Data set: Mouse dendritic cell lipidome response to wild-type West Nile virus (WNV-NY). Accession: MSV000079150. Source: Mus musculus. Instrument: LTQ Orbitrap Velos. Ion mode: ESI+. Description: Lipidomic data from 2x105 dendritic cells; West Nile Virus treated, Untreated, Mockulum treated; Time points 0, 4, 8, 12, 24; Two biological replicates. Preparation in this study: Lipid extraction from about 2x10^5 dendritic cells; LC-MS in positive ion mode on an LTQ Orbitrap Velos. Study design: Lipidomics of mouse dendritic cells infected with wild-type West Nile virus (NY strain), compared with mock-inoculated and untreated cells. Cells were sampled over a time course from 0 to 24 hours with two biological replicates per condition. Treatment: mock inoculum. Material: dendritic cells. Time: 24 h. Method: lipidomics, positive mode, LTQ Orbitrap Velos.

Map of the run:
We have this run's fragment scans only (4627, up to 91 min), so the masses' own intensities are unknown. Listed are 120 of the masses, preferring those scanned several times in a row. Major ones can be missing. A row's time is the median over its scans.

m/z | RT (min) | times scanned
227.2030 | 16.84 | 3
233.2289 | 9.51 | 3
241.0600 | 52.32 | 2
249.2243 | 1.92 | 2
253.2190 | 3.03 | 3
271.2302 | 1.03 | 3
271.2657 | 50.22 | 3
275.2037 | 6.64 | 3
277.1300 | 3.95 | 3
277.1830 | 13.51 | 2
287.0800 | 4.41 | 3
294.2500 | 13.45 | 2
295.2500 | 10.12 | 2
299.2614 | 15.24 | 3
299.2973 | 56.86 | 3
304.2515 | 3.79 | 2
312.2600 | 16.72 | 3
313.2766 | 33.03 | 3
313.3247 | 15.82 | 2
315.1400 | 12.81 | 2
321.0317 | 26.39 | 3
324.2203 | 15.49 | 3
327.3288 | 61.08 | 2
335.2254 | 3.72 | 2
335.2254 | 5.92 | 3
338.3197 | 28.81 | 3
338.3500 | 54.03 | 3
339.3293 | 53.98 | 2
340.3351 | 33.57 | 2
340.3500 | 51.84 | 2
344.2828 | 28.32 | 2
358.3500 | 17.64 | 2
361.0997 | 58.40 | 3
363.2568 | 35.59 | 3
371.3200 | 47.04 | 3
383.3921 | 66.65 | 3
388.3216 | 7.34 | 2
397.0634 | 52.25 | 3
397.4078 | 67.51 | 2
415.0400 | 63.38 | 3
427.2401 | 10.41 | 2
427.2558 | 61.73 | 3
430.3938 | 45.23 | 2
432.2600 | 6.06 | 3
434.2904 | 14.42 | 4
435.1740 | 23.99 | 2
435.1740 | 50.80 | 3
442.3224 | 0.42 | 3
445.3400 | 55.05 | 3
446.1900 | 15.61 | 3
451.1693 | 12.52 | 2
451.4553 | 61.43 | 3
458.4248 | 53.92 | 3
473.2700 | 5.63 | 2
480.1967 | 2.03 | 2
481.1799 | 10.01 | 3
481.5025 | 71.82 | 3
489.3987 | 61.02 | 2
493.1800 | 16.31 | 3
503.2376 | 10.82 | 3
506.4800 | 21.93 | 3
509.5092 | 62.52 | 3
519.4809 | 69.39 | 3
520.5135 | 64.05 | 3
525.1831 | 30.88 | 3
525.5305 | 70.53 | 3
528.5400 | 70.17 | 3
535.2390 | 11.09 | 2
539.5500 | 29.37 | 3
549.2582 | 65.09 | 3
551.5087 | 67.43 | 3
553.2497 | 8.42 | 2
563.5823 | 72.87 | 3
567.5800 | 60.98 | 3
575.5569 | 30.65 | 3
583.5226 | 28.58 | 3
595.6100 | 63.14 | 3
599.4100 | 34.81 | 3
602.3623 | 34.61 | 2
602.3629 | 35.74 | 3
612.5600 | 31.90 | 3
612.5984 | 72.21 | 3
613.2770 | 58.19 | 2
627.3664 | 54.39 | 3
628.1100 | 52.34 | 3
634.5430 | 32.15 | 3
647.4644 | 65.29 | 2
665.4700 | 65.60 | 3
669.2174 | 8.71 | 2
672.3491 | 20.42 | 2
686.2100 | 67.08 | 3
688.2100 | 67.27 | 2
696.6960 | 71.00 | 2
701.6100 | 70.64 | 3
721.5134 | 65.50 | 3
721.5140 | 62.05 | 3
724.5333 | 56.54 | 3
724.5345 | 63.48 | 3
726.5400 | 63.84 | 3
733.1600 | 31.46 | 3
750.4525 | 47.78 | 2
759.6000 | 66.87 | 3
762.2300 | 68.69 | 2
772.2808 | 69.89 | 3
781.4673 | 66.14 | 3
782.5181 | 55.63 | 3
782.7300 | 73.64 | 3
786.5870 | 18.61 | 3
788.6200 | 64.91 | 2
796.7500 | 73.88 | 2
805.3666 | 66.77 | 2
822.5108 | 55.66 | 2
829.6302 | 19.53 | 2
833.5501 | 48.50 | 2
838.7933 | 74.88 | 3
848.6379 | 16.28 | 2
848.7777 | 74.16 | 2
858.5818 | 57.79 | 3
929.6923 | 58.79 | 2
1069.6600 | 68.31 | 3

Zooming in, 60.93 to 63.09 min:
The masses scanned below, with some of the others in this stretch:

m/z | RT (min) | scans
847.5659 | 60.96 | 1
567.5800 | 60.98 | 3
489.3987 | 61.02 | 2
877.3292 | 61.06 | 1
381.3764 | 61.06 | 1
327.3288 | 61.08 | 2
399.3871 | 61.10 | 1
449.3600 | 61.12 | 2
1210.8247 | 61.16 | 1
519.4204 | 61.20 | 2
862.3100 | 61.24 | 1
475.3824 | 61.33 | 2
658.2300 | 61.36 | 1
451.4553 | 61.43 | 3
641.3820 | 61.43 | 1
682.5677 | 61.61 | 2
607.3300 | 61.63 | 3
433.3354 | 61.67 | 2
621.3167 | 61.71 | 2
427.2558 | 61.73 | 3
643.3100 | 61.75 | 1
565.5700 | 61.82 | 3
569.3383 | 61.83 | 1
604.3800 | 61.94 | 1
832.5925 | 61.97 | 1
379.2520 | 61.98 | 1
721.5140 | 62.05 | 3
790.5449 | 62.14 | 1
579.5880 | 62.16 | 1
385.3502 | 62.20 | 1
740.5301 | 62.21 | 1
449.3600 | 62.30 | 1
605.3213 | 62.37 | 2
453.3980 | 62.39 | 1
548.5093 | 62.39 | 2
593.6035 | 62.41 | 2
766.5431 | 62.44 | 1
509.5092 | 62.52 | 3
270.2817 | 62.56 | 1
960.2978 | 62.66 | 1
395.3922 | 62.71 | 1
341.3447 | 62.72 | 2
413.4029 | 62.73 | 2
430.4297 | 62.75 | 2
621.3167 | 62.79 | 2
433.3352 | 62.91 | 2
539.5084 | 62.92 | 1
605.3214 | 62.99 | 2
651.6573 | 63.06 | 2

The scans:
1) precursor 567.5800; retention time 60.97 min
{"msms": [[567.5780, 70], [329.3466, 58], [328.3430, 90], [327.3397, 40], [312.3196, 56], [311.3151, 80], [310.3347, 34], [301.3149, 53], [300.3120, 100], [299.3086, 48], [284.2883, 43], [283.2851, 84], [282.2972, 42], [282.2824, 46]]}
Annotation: Tentative composition C36H73N2O2+. What was isolated is the M+2 isotope of that ion.

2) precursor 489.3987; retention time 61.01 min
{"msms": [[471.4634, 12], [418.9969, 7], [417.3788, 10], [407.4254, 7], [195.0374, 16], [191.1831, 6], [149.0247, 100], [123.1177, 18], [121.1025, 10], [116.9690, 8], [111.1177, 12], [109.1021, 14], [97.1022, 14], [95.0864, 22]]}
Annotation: Small ions: 123.1177 C9H15+, 121.1025 C9H13+, 111.1177 C8H15+, 109.1021 C8H13+, 97.1022 C7H13+, 95.0864 C7H11+. Formula: undetermined. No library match.

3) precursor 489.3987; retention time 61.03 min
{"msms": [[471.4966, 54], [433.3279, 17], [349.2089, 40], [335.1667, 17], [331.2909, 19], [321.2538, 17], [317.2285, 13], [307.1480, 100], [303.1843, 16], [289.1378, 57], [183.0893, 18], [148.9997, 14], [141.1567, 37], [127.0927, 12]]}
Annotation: Composition C31H53O4+; not identified further. This scan alone may not settle the call. Some main peaks are unassigned, so the spectrum may be mixed.

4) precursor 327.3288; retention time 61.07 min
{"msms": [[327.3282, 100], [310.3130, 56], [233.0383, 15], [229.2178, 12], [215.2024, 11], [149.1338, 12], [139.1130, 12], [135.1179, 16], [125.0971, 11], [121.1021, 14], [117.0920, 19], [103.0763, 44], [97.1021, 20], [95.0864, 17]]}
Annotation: Composition C21H43O2+; not identified further. Likely class: Fatty Acyls.
Annotated peaks:
  95.0864: C7H11+
  97.1021: C7H13+
  103.0763: C5H11O2+
  117.0920: C6H13O2+
  121.1021: C9H13+
  125.0971: C8H13O+
  135.1179: C10H15+
  139.1130: C9H15O+
  149.1338: C11H17+
  215.2024: C13H27O2+ (C8H16 lost)
  229.2178: C14H29O2+ (C7H14 lost)
  327.3282: C21H43O2+ precursor

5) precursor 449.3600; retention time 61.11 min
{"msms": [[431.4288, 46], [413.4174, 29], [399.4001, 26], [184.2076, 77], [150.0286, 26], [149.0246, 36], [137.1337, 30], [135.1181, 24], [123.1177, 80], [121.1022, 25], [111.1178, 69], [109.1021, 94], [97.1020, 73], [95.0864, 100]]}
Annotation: Small ions: 137.1337 C10H17+, 135.1181 C10H15+, 123.1177 C9H15+, 121.1022 C9H13+, 111.1178 C8H15+, 109.1021 C8H13+, 97.1020 C7H13+, 95.0864 C7H11+. Formula: undetermined. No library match.

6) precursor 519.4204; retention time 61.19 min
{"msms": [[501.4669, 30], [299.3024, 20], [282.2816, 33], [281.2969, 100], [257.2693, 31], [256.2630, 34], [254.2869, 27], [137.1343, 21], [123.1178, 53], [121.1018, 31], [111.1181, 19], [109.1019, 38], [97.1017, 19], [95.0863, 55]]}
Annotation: Tentative composition C31H55N2O4+.
Annotated peaks:
  95.0863: C7H11+
  97.1017: C7H13+
  109.1019: C8H13+
  111.1181: C8H15+
  121.1018: C9H13+
  123.1178: C9H15+
  137.1343: C10H17+
  254.2869: C17H36N+
  281.2969: C18H37N2+
  282.2816: C18H36NO+

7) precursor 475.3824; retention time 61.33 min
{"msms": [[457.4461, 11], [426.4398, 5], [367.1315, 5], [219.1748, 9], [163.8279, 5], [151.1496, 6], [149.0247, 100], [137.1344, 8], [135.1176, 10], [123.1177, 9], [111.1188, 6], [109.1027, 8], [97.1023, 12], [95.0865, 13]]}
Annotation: Tentative composition C30H51O4+.
Annotated peaks:
  95.0865: C7H11+
  97.1023: C7H13+
  109.1027: C8H13+
  111.1188: C8H15+
  123.1177: C9H15+
  135.1176: C10H15+
  137.1344: C10H17+
  149.0247: C8H5O3+
  151.1496: C11H19+

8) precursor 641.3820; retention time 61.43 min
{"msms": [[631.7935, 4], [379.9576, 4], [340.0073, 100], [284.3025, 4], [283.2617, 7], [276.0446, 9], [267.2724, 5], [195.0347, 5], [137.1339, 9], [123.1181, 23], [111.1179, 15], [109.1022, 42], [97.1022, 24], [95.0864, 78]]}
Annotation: Small ions: 137.1339 C10H17+, 123.1181 C9H15+, 111.1179 C8H15+, 109.1022 C8H13+, 97.1022 C7H13+, 95.0864 C7H11+. Formula: undetermined. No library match.

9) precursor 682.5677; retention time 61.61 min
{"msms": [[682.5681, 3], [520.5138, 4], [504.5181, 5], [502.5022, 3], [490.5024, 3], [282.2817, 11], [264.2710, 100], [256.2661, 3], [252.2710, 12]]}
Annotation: Likely the lipid HexCer 34:1;O2 (C40H77NO8, [M+H-H2O]+).
Annotated peaks:
  252.2710: C17H34N+
  264.2710: C18H34N+
  282.2817: C18H36NO+
  504.5181: C34H66NO+ (C6H10O6 lost)
  520.5138: C34H66NO2+ (C6H10O5 lost)
  682.5681: C40H76NO7+ precursor

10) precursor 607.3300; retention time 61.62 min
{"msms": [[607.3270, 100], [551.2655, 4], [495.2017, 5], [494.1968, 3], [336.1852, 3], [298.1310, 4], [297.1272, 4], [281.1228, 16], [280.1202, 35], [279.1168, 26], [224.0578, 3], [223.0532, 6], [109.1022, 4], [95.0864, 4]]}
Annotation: Small ions: 109.1022 C8H13+, 95.0864 C7H11+. Formula: undetermined. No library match.

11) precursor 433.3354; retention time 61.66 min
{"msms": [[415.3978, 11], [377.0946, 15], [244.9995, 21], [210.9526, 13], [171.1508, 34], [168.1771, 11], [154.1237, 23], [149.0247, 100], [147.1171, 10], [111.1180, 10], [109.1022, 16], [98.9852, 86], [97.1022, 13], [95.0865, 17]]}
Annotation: Small ions: 171.1508 C9H19N2O+, 154.1237 C9H16NO+, 111.1180 C8H15+, 109.1022 C8H13+, 97.1022 C7H13+, 95.0865 C7H11+. Formula: undetermined. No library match.

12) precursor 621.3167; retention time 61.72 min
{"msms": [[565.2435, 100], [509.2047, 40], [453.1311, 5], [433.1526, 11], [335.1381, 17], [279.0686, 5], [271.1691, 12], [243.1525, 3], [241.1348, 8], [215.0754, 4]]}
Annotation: Composition C33H51O7P2+; not identified further. This scan alone may not settle the call.

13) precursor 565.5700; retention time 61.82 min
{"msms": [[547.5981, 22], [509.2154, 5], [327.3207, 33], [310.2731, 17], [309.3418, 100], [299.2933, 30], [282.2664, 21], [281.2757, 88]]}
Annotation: Composition C36H73N2O2+; not identified further. This scan alone may not settle the call.

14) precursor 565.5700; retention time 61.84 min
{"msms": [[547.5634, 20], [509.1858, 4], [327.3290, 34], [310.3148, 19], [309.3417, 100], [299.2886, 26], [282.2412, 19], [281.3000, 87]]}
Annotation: Composition C36H73N2O2+; not identified further. This scan alone may not settle the call.

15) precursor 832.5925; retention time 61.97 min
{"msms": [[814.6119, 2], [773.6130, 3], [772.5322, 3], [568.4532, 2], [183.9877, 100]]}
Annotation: Tentative composition C48H83NO8P+.

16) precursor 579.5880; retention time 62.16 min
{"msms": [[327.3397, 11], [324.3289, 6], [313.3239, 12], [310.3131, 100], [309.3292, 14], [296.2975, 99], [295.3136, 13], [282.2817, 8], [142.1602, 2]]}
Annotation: [M+H]+ of C37H74N2O2; a weak lead is N-[2-(heptadecanoylamino)ethyl]octadecanamide, CCCCCCCCCCCCCCCCCC(=O)NCCNC(=O)CCCCCCCCCCCCCCCC or something close to it. Likely class: Fatty Acyls.
Possible structures for C37H74N2O2 [M+H]+ (probability):
  N-[2-(heptadecanoylamino)ethyl]octadecanamide, CCCCCCCCCCCCCCCCCC(=O)NCCNC(=O)CCCCCCCCCCCCCCCC, p=0.43
  none of these, p=0.57
Annotated peaks:
  282.2817: C18H36NO+
  295.3136: C19H39N2+
  296.2975: C19H38NO+
  309.3292: C20H41N2+
  310.3131: C20H40NO+
  313.3239: C19H41N2O+
  324.3289: C21H42NO+
  327.3397: C20H43N2O+

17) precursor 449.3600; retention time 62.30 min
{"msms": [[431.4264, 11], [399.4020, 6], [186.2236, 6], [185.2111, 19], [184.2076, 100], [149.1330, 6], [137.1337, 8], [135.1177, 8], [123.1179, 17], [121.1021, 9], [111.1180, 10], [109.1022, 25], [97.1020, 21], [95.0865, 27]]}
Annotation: Small ions: 137.1337 C10H17+, 135.1177 C10H15+, 123.1179 C9H15+, 121.1021 C9H13+, 111.1180 C8H15+, 109.1022 C8H13+, 97.1020 C7H13+, 95.0865 C7H11+. Formula candidates: C27H49N2OS+, score 0.49. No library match.

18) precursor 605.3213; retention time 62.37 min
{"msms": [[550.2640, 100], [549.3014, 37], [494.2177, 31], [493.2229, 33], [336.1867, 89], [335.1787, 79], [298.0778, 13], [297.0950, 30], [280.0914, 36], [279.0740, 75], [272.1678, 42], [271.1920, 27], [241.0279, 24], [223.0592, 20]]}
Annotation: Composition C33H51O6P2+; not identified further. This scan alone may not settle the call.

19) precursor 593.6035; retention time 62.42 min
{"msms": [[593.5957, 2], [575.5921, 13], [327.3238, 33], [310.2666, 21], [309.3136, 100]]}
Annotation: Tentative composition C38H77N2O2+.

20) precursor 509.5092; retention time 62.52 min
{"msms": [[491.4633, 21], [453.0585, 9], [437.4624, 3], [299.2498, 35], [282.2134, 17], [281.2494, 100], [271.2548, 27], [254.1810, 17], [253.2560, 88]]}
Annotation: Composition C32H65N2O2+; not identified further. This scan alone may not settle the call. Some main peaks are unassigned, so the spectrum may be mixed.

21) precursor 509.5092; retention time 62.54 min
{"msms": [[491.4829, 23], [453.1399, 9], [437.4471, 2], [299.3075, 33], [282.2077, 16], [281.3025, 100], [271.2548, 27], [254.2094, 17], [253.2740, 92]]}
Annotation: Composition C32H65N2O2+; not identified further. This scan alone may not settle the call. Some main peaks are unassigned, so the spectrum may be mixed.

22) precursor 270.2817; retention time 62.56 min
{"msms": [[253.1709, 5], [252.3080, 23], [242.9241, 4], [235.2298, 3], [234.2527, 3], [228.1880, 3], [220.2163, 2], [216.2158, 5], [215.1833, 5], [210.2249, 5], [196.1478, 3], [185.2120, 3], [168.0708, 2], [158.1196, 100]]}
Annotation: Tentative composition C17H36NO+. Some main peaks are unassigned, so the spectrum may be mixed.

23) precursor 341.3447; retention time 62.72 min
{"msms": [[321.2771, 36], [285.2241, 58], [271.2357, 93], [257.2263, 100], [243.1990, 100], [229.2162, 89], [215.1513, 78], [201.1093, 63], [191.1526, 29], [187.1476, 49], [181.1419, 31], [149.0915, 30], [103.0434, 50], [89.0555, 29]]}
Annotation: Composition C22H45O2+; not identified further. This scan alone may not settle the call. Some main peaks are unassigned, so the spectrum may be mixed.

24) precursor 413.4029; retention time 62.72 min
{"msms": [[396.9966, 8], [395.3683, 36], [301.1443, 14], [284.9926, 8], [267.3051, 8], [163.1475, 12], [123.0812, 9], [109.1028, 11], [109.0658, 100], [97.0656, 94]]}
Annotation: C26H53O3+; most likely C26H52O3 as [M+H]+. No structure assigned.
Annotated peaks:
  97.0656: C6H9O+
  109.0658: C7H9O+
  109.1028: C8H13+
  123.0812: C8H11O+

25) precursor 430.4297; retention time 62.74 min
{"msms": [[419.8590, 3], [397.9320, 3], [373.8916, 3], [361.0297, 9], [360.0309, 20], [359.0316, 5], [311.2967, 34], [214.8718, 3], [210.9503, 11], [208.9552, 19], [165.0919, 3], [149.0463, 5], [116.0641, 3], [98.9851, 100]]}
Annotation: Tentative composition C26H56NO3+. Another ion of the same compound would help confirm this. Some main peaks are unassigned, so the spectrum may be mixed.

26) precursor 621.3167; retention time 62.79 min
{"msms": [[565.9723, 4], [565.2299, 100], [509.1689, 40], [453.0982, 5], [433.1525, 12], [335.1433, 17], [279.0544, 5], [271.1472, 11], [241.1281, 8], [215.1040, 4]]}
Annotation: Composition C33H51O7P2+; not identified further. This scan alone may not settle the call. Some main peaks are unassigned, so the spectrum may be mixed.

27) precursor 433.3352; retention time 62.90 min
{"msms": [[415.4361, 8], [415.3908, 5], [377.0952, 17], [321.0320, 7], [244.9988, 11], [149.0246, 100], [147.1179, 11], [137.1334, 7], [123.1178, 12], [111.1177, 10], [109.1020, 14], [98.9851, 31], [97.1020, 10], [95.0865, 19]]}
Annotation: Tentative composition C27H45O4+.
Annotated peaks:
  95.0865: C7H11+
  97.1020: C7H13+
  109.1020: C8H13+
  111.1177: C8H15+
  123.1178: C9H15+
  137.1334: C10H17+
  147.1179: C11H15+
  149.0246: C8H5O3+

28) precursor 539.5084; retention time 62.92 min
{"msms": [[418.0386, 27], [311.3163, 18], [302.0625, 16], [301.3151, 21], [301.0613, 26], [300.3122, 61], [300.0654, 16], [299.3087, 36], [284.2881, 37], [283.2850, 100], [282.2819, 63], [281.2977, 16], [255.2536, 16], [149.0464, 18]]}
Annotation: Tentative composition C34H67O4+. The call may need more than this one scan. Some main peaks are unassigned, so the spectrum may be mixed.

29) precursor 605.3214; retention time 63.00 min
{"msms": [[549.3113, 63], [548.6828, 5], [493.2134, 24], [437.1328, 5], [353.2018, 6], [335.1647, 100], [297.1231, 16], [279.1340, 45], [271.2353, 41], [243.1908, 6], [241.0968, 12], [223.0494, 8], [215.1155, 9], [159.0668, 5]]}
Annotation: Composition C33H51O6P2+; not identified further. This scan alone may not settle the call.

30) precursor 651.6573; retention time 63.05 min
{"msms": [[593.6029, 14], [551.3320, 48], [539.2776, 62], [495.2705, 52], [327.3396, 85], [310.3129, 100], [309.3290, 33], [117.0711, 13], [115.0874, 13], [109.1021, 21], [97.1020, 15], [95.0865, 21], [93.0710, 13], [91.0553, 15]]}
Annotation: Small ions: 117.0711 C9H9+, 115.0874 C5H11N2O+, 109.1021 C8H13+, 97.1020 C7H13+, 95.0865 C7H11+, 93.0710 C7H9+, 91.0553 C7H7+. Commonly read as 91.0553 (benzyl or tropylium), though other structures fit. Formula: undetermined. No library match.

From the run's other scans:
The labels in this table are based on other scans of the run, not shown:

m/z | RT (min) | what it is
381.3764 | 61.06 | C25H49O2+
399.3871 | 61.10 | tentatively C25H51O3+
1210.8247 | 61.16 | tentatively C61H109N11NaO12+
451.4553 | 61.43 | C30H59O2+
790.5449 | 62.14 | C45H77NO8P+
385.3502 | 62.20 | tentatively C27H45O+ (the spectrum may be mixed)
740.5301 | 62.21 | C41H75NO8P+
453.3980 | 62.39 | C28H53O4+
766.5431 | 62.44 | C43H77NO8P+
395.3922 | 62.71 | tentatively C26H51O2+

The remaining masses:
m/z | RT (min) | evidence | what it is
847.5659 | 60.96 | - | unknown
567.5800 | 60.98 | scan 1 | perhaps an isotope peak of C36H73N2O2+
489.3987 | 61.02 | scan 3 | probably C31H53O4+ (the spectrum may be mixed)
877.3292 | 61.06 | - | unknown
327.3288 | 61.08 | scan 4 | C21H43O2+
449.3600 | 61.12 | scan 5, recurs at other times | unknown (perhaps background, or a peak's tail)
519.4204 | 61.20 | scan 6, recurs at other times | tentatively C31H55N2O4+ (perhaps background, or a peak's tail)
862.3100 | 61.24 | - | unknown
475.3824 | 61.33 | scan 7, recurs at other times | tentatively C30H51O4+ (perhaps background, or a peak's tail)
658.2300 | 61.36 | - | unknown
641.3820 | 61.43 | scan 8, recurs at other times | unknown (perhaps background, or a peak's tail)
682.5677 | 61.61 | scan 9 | likely HexCer 34:1;O2, C40H77NO8 [M+H-H2O]+
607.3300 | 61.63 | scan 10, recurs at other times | unknown (perhaps background, or a peak's tail)
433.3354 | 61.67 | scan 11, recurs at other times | unknown (perhaps background, or a peak's tail)
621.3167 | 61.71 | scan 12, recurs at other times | probably C33H51O7P2+ (perhaps background, or a peak's tail)
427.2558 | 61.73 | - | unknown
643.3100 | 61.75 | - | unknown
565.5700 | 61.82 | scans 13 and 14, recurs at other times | probably C36H73N2O2+ (perhaps background, or a peak's tail)
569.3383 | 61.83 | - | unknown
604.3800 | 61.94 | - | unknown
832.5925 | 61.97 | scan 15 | tentatively C48H83NO8P+
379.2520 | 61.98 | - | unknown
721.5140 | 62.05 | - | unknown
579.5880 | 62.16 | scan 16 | tentatively N-[2-(heptadecanoylamino)ethyl]octadecanamide or an isomer, C37H74N2O2 [M+H]+, usually a lab contaminant
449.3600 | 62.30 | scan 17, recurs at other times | unknown (perhaps background, or a peak's tail)
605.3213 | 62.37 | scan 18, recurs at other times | probably C33H51O6P2+ (perhaps background, or a peak's tail)
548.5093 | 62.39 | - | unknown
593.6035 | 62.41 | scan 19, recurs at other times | tentatively C38H77N2O2+ (perhaps background, or a peak's tail)
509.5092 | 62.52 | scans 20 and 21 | probably C32H65N2O2+ (the spectrum may be mixed)
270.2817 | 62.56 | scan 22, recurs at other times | tentatively C17H36NO+ (the spectrum may be mixed) (perhaps background, or a peak's tail)
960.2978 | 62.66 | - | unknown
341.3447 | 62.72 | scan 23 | probably C22H45O2+ (the spectrum may be mixed)
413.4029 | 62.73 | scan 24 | probably C26H52O3 [M+H]+
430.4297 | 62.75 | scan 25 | tentatively C26H56NO3+ (the spectrum may be mixed)
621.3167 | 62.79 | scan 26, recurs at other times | probably C33H51O7P2+ (the spectrum may be mixed) (perhaps background, or a peak's tail)
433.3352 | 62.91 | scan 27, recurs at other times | tentatively C27H45O4+ (perhaps background, or a peak's tail)
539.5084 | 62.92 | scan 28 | tentatively C34H67O4+ (the spectrum may be mixed)
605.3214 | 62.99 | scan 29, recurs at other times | probably C33H51O6P2+ (perhaps background, or a peak's tail)
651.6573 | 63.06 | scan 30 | unknown